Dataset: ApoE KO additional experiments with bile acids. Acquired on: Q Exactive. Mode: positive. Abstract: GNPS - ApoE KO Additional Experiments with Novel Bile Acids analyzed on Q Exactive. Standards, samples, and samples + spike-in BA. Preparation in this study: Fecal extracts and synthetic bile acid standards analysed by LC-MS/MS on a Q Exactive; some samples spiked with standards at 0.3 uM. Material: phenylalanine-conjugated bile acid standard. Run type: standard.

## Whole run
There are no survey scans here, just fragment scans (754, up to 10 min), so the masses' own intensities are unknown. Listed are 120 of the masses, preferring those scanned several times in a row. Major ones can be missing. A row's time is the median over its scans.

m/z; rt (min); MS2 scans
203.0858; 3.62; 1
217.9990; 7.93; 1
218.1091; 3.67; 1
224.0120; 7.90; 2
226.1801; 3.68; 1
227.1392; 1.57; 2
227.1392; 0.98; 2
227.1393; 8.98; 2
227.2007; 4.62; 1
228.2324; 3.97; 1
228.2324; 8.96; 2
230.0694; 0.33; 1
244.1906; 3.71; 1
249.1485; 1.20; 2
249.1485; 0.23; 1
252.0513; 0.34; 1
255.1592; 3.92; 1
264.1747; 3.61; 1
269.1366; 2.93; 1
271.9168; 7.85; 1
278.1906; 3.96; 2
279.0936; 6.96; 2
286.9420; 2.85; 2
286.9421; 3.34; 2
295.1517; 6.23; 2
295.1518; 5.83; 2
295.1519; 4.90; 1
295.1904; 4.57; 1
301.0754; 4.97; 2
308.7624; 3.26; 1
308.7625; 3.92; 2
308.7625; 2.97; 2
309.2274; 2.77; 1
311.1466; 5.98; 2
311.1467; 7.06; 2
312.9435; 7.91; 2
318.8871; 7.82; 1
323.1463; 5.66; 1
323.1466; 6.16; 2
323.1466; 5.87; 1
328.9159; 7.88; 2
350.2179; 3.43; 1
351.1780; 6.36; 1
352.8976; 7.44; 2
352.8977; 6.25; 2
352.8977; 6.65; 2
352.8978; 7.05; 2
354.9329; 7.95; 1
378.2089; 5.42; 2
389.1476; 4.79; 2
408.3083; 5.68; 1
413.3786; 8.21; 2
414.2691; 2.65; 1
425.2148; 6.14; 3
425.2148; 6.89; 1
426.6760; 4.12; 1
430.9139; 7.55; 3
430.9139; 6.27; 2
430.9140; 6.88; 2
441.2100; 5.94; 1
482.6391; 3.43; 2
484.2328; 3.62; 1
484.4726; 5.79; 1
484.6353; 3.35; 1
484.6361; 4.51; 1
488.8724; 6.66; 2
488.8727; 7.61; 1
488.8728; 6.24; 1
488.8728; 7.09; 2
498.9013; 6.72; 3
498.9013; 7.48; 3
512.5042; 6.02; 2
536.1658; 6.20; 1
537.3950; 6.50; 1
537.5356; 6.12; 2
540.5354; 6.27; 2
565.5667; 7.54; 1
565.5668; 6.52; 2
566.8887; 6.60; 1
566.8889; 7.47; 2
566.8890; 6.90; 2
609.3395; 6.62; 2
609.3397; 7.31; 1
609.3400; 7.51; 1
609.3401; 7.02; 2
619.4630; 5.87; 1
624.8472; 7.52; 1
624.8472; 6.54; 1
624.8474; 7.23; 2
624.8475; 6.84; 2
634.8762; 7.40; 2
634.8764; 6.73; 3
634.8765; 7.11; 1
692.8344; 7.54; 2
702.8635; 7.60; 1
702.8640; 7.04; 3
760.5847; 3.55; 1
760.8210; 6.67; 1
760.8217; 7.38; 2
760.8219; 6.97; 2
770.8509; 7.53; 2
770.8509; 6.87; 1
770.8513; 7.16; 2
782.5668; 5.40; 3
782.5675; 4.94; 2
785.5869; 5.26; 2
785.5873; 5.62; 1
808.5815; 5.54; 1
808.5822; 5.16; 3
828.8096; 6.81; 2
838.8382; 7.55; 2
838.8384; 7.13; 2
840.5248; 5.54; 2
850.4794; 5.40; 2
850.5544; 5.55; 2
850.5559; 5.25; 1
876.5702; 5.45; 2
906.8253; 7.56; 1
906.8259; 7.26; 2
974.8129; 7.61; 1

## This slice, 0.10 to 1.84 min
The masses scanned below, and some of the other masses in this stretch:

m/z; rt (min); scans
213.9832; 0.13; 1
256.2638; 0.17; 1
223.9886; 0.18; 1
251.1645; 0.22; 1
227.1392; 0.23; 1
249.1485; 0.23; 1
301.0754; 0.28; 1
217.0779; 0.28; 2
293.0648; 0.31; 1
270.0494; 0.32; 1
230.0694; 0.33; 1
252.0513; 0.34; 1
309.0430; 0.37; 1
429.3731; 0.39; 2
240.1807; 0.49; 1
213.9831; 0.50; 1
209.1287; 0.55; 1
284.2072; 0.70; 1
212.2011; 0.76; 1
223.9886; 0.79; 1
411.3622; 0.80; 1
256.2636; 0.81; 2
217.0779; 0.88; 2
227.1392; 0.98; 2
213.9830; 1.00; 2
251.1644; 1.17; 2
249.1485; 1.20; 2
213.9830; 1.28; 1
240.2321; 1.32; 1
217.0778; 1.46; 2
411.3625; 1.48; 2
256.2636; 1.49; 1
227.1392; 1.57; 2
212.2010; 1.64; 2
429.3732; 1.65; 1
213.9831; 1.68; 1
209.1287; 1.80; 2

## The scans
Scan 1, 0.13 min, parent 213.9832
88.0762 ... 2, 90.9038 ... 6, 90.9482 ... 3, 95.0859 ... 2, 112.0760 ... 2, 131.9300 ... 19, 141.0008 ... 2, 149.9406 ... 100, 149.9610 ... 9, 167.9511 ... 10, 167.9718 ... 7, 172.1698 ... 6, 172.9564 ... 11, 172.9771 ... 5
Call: Reads as inorganic or metal-containing ion.

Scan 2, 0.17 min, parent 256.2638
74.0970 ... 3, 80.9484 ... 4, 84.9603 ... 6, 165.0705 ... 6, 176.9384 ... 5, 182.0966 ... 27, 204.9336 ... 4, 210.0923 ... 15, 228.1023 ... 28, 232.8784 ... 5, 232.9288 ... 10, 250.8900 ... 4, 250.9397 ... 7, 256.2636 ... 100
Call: Ion formula probably C16H34NO+. This spectrum alone may not be enough to confirm it.

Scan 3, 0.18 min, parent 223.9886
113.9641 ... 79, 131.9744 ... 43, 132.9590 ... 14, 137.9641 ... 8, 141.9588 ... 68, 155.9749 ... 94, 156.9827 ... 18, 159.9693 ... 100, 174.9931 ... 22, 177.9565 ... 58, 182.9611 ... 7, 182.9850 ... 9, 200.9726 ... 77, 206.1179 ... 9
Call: Reads as inorganic or metal-containing ion.

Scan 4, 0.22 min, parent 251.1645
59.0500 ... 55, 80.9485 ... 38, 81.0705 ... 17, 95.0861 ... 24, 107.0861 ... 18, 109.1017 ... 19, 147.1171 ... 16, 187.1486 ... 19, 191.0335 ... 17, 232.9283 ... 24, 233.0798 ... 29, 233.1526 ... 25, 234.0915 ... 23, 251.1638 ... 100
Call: Mass differences fit CH2O2 + H2O to 187.1486. Fragments with one fitting formula: 147.1171 C11H15+, 109.1017 C8H13+, 107.0861 C8H11+, 95.0861 C7H11+, 81.0705 C6H9+. Formula: undetermined. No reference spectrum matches.

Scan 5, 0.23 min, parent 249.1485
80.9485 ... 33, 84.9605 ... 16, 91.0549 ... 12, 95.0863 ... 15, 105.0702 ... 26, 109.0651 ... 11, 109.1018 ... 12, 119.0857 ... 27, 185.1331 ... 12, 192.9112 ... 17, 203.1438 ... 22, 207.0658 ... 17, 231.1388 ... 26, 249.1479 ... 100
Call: The ion is C15H21O3+.
Peaks: m/z 249.1479 C15H21O3+ precursor; m/z 231.1388 C15H19O2+ (loss of H2O); m/z 203.1438 C14H19O+ (loss of CH2O2); m/z 185.1331 C14H17+ (loss of CH2O2 + H2O); m/z 119.0857 C9H11+; m/z 109.1018 C8H13+; m/z 109.0651 C7H9O+; m/z 105.0702 C8H9+; m/z 95.0863 C7H11+; m/z 91.0549 C7H7+

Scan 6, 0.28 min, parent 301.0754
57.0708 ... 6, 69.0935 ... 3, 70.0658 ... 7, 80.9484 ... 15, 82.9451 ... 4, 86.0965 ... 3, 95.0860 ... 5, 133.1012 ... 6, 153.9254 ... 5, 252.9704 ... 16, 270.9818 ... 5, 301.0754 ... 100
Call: Fragments with one fitting formula: 133.1012 C10H13+, 95.0860 C7H11+, 86.0965 C5H12N+, 70.0658 C4H8N+. Formula: undetermined. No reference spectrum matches.

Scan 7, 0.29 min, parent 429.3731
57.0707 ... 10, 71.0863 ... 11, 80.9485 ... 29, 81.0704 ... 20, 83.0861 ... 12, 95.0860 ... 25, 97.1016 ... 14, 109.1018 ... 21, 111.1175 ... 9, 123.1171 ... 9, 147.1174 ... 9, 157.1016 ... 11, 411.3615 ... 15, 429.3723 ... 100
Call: Likely formula C29H48O2 ([M+H]+, ion C29H49O2+).
Possible structures for C29H48O2 [M+H]+ (probability): 0.11 Stigmastane-3,6-dione, CCC(CCC(C)C1CCC2C3CC(=O)C4CC(=O)CCC4(C)C3CCC12C)C(C)C; 0.11 CCC(CCC(C)C1CCC2C3C(=O)C=C4CC(O)CCC4(C)C3CCC12C)C(C)C; 0.07 CCC(CCC(C)C1CCC2C3C(C=O)=C4CC(O)CCC4(C)C3CCC12C)C(C)C; 0.06 CCC(CCC(C)C1CCC2C3CC(=O)C4(O)CC=CCC4(C)C3CCC12C)C(C)C; 0.03 CCC(CCC(C)C1CCC2C3COC(=O)C4CC=CCC4(C)C3CCC12C)C(C)C; 0.62 other
Peaks: m/z 429.3723 C29H49O2+ precursor; m/z 157.1016 C12H13+; m/z 147.1174 C11H15+; m/z 123.1171 C9H15+; m/z 111.1175 C8H15+; m/z 109.1018 C8H13+; m/z 97.1016 C7H13+; m/z 95.0860 C7H11+; m/z 83.0861 C6H11+; m/z 81.0704 C6H9+; m/z 71.0863 C5H11+; m/z 57.0707 C4H9+

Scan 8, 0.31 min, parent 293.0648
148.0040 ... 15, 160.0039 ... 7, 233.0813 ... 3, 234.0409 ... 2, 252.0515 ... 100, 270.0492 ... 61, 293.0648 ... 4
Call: Reads as metal adduct ion.

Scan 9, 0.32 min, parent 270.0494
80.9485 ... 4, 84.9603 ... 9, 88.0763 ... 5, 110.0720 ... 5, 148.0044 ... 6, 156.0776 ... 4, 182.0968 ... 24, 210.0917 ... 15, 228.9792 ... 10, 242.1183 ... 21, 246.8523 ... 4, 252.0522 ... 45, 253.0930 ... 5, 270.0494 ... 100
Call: Fragments with one fitting formula: 156.0776 C6H10N3O2+, 110.0720 C5H8N3+, 88.0763 C4H10NO+. Formula: undetermined. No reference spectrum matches.

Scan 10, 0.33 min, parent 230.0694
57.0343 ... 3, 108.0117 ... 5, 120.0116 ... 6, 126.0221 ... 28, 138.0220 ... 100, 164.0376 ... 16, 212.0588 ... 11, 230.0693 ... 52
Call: Level 2: TES | C6H15NO6S | [M+H]+ | O=S(=O)(O)CCNC(CO)(CO)CO. Compound class: Organic acids and derivatives / Organic sulfonic acids and derivatives.
Peaks: m/z 230.0693 C6H16NO6S+ precursor; m/z 212.0588 C6H14NO5S+ (loss of H2O); m/z 164.0376 C5H10NO3S+; m/z 138.0220 C3H8NO3S+ (loss of C3H8O3); m/z 126.0221 C2H8NO3S+; m/z 120.0116 C3H6NO2S+; m/z 108.0117 C2H6NO2S+; m/z 57.0343 C3H5O+

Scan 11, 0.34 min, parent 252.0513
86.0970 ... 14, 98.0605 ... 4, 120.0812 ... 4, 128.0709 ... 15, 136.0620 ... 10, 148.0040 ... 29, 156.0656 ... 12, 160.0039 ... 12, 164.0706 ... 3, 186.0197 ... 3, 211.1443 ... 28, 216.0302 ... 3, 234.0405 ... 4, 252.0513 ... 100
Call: Appears at about the same time as scan 10, and together they fit one molecule, C6H15NO6S, as [M+H]+ there and [M+Na]+ here. Likely TES, O=S(=O)(O)CCNC(CO)(CO)CO (C6H15NO6S, [M+Na]+). Class: Organic sulfonic acids and derivatives. Another ion of the same compound would help confirm this.
Peaks: m/z 252.0513 C6H15NNaO6S+ precursor; m/z 234.0405 C6H13NNaO5S+ (loss of H2O); m/z 160.0039 C3H7NNaO3S+ (loss of C3H8O3); m/z 148.0040 C2H7NNaO3S+; m/z 128.0709 C6H10NO2+; m/z 98.0605 C5H8NO+; m/z 86.0970 C5H12N+

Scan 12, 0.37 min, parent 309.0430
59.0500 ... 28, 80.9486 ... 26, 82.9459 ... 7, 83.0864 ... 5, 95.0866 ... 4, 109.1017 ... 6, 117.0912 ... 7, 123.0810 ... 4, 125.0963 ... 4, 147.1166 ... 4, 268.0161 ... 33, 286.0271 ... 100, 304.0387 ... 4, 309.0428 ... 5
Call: Formula: undetermined. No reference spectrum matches.

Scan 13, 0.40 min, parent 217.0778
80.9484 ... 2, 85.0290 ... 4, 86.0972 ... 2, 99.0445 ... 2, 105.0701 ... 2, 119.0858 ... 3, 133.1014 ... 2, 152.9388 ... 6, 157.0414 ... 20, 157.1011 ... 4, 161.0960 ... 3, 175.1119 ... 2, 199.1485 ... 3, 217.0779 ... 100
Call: Fragments with one fitting formula: 157.1011 C12H13+, 105.0701 C8H9+, 86.0972 C5H12N+. Formula: undetermined. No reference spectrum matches.

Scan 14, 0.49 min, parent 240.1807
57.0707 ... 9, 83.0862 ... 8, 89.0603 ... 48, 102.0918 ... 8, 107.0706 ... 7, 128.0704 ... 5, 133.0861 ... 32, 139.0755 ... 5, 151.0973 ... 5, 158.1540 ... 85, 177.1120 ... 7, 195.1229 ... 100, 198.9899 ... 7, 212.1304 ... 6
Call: The ion is C10H26NO5+. Class: Organooxygen compounds. A better scan would help confirm this.
Peaks: m/z 195.1229 C8H19O5+ (loss of C2H7N); m/z 177.1120 C8H17O4+; m/z 158.1540 C9H20NO+; m/z 151.0973 C6H15O4+ (loss of C4H11NO); m/z 107.0706 C4H11O3+; m/z 89.0603 C4H9O2+; m/z 83.0862 C6H11+; m/z 57.0707 C4H9+

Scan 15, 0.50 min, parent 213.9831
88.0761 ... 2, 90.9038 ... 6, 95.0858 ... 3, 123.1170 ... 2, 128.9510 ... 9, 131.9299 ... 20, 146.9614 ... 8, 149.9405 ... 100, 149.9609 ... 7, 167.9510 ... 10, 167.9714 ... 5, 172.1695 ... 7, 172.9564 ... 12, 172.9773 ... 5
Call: Reads as inorganic or metal-containing ion.

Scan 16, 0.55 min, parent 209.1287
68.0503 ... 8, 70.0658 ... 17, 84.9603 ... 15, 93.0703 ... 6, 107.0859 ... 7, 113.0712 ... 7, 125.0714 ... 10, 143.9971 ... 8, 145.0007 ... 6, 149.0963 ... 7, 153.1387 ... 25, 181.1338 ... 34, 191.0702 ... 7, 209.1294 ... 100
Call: Ion formula probably C11H17N2O2+. A better scan would help confirm this.
Peaks: m/z 209.1294 C11H17N2O2+ precursor; m/z 181.1338 C10H17N2O+ (loss of CO); m/z 153.1387 C9H17N2+ (loss of C2O2); m/z 149.0963 C10H13O+ (loss of CH4N2O); m/z 125.0714 C6H9N2O+ (loss of C5H8O); m/z 113.0712 C5H9N2O+ (loss of C6H8O); m/z 107.0859 C8H11+; m/z 93.0703 C7H9+; m/z 70.0658 C4H8N+; m/z 68.0503 C4H6N+

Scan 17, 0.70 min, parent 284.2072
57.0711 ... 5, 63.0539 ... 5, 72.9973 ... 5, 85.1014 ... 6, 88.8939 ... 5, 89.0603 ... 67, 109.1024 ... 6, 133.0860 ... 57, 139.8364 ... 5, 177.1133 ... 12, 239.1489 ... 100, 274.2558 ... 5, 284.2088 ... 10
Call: Tentatively 3,6,9,12,15-Pentaoxaheptadecan-1-ol, CCOCCOCCOCCOCCOCCO (C12H26O6, [M+NH4]+). Class: Organooxygen compounds.
Possible structures for C12H26O6 [M+NH4]+ (probability): 0.53 3,6,9,12,15-Pentaoxaheptadecan-1-ol, CCOCCOCCOCCOCCOCCO; 0.47 other
Peaks: m/z 284.2088 C12H30NO6+ precursor; m/z 239.1489 C10H23O6+ (loss of C2H7N); m/z 133.0860 C6H13O3+; m/z 109.1024 C8H13+; m/z 89.0603 C4H9O2+; m/z 85.1014 C6H13+

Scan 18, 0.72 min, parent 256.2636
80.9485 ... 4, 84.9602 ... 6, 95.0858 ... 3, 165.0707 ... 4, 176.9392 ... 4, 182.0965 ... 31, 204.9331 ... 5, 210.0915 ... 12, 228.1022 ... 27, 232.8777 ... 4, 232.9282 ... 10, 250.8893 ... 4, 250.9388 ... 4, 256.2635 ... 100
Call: Ion formula probably C16H34NO+. This spectrum alone may not be enough to confirm it.

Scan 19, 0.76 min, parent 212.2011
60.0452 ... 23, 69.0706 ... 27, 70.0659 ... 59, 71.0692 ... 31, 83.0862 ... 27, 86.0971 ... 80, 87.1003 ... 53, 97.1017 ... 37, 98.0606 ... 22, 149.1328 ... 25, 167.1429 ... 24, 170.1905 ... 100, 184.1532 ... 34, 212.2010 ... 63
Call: Likely formula C13H25NO ([M+H]+, ion C13H26NO+).
Possible structures for C13H25NO [M+H]+ (probability): 0.43 N-undec-10-enylacetamide, C=CCCCCCCCCCNC(C)=O; 0.57 other
Peaks: m/z 212.2010 C13H26NO+ precursor; m/z 170.1905 C11H24N+ (loss of C2H2O); m/z 167.1429 C11H19O+ (loss of C2H7N); m/z 149.1328 C11H17+; m/z 98.0606 C5H8NO+; m/z 97.1017 C7H13+; m/z 86.0971 C5H12N+; m/z 83.0862 C6H11+; m/z 70.0659 C4H8N+; m/z 69.0706 C5H9+; m/z 60.0452 C2H6NO+

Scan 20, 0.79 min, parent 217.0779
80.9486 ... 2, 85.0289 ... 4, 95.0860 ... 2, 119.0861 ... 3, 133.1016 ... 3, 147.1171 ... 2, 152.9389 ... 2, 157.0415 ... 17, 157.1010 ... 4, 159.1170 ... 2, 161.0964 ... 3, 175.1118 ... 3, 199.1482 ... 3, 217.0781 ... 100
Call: Ion formula probably C13H14OP+.

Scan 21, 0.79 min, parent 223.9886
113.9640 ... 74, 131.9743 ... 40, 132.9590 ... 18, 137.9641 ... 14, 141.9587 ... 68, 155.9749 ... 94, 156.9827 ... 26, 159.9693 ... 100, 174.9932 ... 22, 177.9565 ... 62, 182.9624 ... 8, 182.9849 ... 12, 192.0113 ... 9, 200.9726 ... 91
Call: Reads as inorganic or metal-containing ion.

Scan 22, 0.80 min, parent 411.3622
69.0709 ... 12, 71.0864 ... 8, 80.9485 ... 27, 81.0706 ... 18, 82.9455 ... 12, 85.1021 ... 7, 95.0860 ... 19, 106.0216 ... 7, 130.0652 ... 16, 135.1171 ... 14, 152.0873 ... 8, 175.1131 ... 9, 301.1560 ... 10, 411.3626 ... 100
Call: The ion is C29H47O+. Class: Steroids and steroid derivatives. A better scan would help confirm this.
Possible structures for C29H46O [M+H]+ (probability): 0.12 CCC(C=CC(C)C1CCC2C3CC(=O)C45CC4CCC5(C)C3CCC12C)C(C)C; 0.08 4,4-Dimethylcholesta-8,14,24-trienol, CC(C)=CCCC(C)C1CC=C2C3=C(CCC21C)C1(C)CCC(O)C(C)(C)C1CC3; 0.08 4alpha-methyl-5alpha-ergosta-8,14,24(28)-trien-3beta-ol, C=C(CCC(C)C1CC=C2C3=C(CCC21C)C1(C)CCC(O)C(C)C1CC3)C(C)C; 0.08 CCC(C=CC(C)C1CCC2C3CC(=O)C4CC=CCC4(C)C3CCC12C)C(C)C; 0.04 CCC(C=CC(C)C1CCC2C3CC(=O)C4=CCCCC4(C)C3CCC12C)C(C)C; 0.60 other
Peaks: m/z 411.3626 C29H47O+ precursor; m/z 175.1131 C12H15O+; m/z 135.1171 C10H15+; m/z 95.0860 C7H11+; m/z 85.1021 C6H13+; m/z 81.0706 C6H9+; m/z 71.0864 C5H11+; m/z 69.0709 C5H9+

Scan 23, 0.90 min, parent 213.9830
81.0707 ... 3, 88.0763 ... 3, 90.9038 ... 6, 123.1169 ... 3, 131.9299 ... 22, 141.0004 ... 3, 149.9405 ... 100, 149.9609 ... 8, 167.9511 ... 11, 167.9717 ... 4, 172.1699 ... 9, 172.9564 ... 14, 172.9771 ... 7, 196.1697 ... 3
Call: Reads as inorganic or metal-containing ion.

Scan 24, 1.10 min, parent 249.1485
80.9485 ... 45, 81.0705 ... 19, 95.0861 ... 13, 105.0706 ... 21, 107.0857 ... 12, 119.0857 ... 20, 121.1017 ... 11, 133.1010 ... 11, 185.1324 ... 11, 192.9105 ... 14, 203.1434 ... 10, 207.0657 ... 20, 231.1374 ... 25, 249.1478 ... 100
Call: The ion is C15H21O3+.
Peaks: m/z 249.1478 C15H21O3+ precursor; m/z 203.1434 C14H19O+ (loss of CH2O2); m/z 185.1324 C14H17+ (loss of CH2O2 + H2O); m/z 133.1010 C10H13+; m/z 121.1017 C9H13+; m/z 119.0857 C9H11+; m/z 107.0857 C8H11+; m/z 105.0706 C8H9+; m/z 95.0861 C7H11+; m/z 81.0705 C6H9+

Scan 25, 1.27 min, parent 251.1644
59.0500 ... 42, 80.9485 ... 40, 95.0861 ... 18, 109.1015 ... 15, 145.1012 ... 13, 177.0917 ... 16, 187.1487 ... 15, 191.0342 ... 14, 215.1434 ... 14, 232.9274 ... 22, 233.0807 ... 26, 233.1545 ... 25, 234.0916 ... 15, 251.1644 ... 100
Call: Mass differences fit H2O to 233.1545, 2 H2O to 215.1434, CH2O2 + H2O to 187.1487. Fragments with one fitting formula: 145.1012 C11H13+, 109.1015 C8H13+, 95.0861 C7H11+. Formula: undetermined. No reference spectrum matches.

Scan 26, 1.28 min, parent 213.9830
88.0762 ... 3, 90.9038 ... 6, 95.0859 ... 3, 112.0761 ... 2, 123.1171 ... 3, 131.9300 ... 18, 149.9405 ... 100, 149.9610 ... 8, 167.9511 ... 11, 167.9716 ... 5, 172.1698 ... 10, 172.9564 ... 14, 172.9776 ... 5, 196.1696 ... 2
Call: Reads as inorganic or metal-containing ion.

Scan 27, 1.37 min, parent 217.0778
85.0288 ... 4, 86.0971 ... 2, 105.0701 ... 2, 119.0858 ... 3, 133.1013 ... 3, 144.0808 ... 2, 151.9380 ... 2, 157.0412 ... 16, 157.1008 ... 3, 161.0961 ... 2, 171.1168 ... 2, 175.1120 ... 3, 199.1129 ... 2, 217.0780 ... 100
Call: Fragments with one fitting formula: 144.0808 C10H10N+, 105.0701 C8H9+, 86.0971 C5H12N+. Formula: undetermined. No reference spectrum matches.

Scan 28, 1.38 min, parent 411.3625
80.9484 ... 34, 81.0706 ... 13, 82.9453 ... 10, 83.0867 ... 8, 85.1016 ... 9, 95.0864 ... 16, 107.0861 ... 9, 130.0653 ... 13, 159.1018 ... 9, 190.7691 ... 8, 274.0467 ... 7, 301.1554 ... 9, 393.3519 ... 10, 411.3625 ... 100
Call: Ion formula probably C29H47O+. Another ion of the same compound would help confirm this.

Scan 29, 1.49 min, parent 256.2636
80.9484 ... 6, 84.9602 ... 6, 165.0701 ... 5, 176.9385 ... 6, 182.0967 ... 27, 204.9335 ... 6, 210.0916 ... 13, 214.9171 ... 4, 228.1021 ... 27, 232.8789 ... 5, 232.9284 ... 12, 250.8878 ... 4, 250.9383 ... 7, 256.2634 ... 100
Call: Ion formula probably C16H34NO+. This spectrum alone may not be enough to confirm it.

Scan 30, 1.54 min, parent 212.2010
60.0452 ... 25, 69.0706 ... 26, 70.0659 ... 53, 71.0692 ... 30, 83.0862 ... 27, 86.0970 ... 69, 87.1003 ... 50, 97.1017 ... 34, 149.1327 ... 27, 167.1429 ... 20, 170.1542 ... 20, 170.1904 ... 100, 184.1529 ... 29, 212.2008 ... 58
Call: Likely formula C13H25NO ([M+H]+, ion C13H26NO+).
Possible structures for C13H25NO [M+H]+ (probability): 0.43 N-undec-10-enylacetamide, C=CCCCCCCCCCNC(C)=O; 0.57 other
Peaks: m/z 212.2008 C13H26NO+ precursor; m/z 170.1904 C11H24N+ (loss of C2H2O); m/z 170.1542 C10H20NO+ (loss of C3H6); m/z 167.1429 C11H19O+ (loss of C2H7N); m/z 149.1327 C11H17+; m/z 97.1017 C7H13+; m/z 86.0970 C5H12N+; m/z 83.0862 C6H11+; m/z 70.0659 C4H8N+; m/z 69.0706 C5H9+; m/z 60.0452 C2H6NO+

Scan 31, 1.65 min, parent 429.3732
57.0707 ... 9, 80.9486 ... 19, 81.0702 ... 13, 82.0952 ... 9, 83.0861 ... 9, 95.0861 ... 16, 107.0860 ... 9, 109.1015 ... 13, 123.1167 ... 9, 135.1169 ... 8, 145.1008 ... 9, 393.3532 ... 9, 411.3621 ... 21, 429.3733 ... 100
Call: Likely formula C29H48O2 ([M+H]+, ion C29H49O2+). Class: Steroids and steroid derivatives.
Possible structures for C29H48O2 [M+H]+ (probability): 0.38 CCC(CCC(C)C1CCC2C3C(=O)C=C4CC(O)CCC4(C)C3CCC12C)C(C)C; 0.08 CCC(CCC(C)C1CCC2C3C(C=O)=C4CC(O)CCC4(C)C3CCC12C)C(C)C; 0.07 CC(C)CCCC(C)C1CCC2(C)C3C(=O)CC4C(C)C(O)CCC45CC35CCC12C; 0.06 CC(C)C(C)CCCC(C)C1CCC2C3CC=C4CC(=O)C(O)CC4(C)C3CCC12C; 0.41 other
Peaks: m/z 429.3733 C29H49O2+ precursor; m/z 411.3621 C29H47O+ (loss of H2O); m/z 393.3532 C29H45+ (loss of 2 H2O); m/z 145.1008 C11H13+; m/z 135.1169 C10H15+; m/z 123.1167 C9H15+; m/z 109.1015 C8H13+; m/z 107.0860 C8H11+; m/z 95.0861 C7H11+; m/z 83.0861 C6H11+; m/z 81.0702 C6H9+; m/z 57.0707 C4H9+

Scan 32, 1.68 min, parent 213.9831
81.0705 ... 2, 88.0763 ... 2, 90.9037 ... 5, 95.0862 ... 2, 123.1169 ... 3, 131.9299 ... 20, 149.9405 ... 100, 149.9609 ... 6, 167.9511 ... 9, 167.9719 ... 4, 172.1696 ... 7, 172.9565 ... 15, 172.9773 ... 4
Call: Reads as inorganic or metal-containing ion.

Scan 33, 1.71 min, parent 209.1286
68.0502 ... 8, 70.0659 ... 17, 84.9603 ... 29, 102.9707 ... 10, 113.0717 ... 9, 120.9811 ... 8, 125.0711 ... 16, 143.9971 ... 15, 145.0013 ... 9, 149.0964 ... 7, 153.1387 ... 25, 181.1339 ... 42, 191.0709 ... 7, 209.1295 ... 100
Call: Ion formula probably C11H17N2O2+. A better scan would help confirm this.
Peaks: m/z 209.1295 C11H17N2O2+ precursor; m/z 181.1339 C10H17N2O+ (loss of CO); m/z 153.1387 C9H17N2+ (loss of C2O2); m/z 149.0964 C10H13O+ (loss of CH4N2O); m/z 125.0711 C6H9N2O+ (loss of C5H8O); m/z 113.0717 C5H9N2O+ (loss of C6H8O); m/z 70.0659 C4H8N+; m/z 68.0502 C4H6N+

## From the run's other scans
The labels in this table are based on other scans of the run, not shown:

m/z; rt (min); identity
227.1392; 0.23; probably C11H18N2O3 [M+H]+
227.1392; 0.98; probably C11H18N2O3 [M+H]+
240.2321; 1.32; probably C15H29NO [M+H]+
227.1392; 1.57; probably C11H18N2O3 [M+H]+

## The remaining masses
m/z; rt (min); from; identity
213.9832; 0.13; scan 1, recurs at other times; probably an inorganic or metal-containing ion (perhaps background, or a peak's tail)
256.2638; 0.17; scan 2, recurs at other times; tentatively C16H34NO+ (perhaps background, or a peak's tail)
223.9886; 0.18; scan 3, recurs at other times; probably an inorganic or metal-containing ion (perhaps background, or a peak's tail)
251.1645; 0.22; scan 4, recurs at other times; unknown (perhaps background, or a peak's tail)
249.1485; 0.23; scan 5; C15H21O3+
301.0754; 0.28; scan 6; unknown
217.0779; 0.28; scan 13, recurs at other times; unknown (perhaps background, or a peak's tail)
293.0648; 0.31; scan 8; probably a metal adduct ion
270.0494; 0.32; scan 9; unknown
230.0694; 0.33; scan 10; putatively TES, C6H15NO6S [M+H]+, usually a lab contaminant
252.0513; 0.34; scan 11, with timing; probably [M+Na]+ of the molecule that gives 230.0694 (putatively TES), usually a lab contaminant
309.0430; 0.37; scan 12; unknown
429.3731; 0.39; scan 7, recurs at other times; probably C29H48O2 [M+H]+ (perhaps background, or a peak's tail)
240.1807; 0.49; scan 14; probably C10H26NO5+
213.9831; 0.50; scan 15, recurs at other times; probably an inorganic or metal-containing ion (perhaps background, or a peak's tail)
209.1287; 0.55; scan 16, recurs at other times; tentatively C11H17N2O2+ (perhaps background, or a peak's tail)
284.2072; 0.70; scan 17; tentatively 3,6,9,12,15-Pentaoxaheptadecan-1-ol, C12H26O6 [M+NH4]+, usually a lab contaminant
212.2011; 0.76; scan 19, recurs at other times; probably C13H25NO [M+H]+ (perhaps background, or a peak's tail)
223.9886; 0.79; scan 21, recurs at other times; probably an inorganic or metal-containing ion (perhaps background, or a peak's tail)
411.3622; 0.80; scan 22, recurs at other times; probably C29H47O+ (perhaps background, or a peak's tail)
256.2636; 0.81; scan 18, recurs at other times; tentatively C16H34NO+ (perhaps background, or a peak's tail)
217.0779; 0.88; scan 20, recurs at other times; tentatively C13H14OP+ (perhaps background, or a peak's tail)
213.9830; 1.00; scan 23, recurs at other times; probably an inorganic or metal-containing ion (perhaps background, or a peak's tail)
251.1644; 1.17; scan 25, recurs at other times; unknown (perhaps background, or a peak's tail)
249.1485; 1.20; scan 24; C15H21O3+
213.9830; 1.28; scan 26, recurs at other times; probably an inorganic or metal-containing ion (perhaps background, or a peak's tail)
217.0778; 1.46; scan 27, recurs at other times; unknown (perhaps background, or a peak's tail)
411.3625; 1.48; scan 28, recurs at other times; tentatively C29H47O+ (perhaps background, or a peak's tail)
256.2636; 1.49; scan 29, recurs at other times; tentatively C16H34NO+ (perhaps background, or a peak's tail)
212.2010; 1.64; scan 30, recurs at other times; probably C13H25NO [M+H]+ (perhaps background, or a peak's tail)
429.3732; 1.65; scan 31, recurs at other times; probably C29H48O2 [M+H]+ (perhaps background, or a peak's tail)
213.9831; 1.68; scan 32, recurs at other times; probably an inorganic or metal-containing ion (perhaps background, or a peak's tail)
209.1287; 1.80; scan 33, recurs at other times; tentatively C11H17N2O2+ (perhaps background, or a peak's tail)

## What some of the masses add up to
- At 0.33 min, 2 masses probably come from one molecule, putatively TES (C6H15NO6S), usually a lab contaminant: 230.0694 [M+H]+ and 252.0513 [M+Na]+.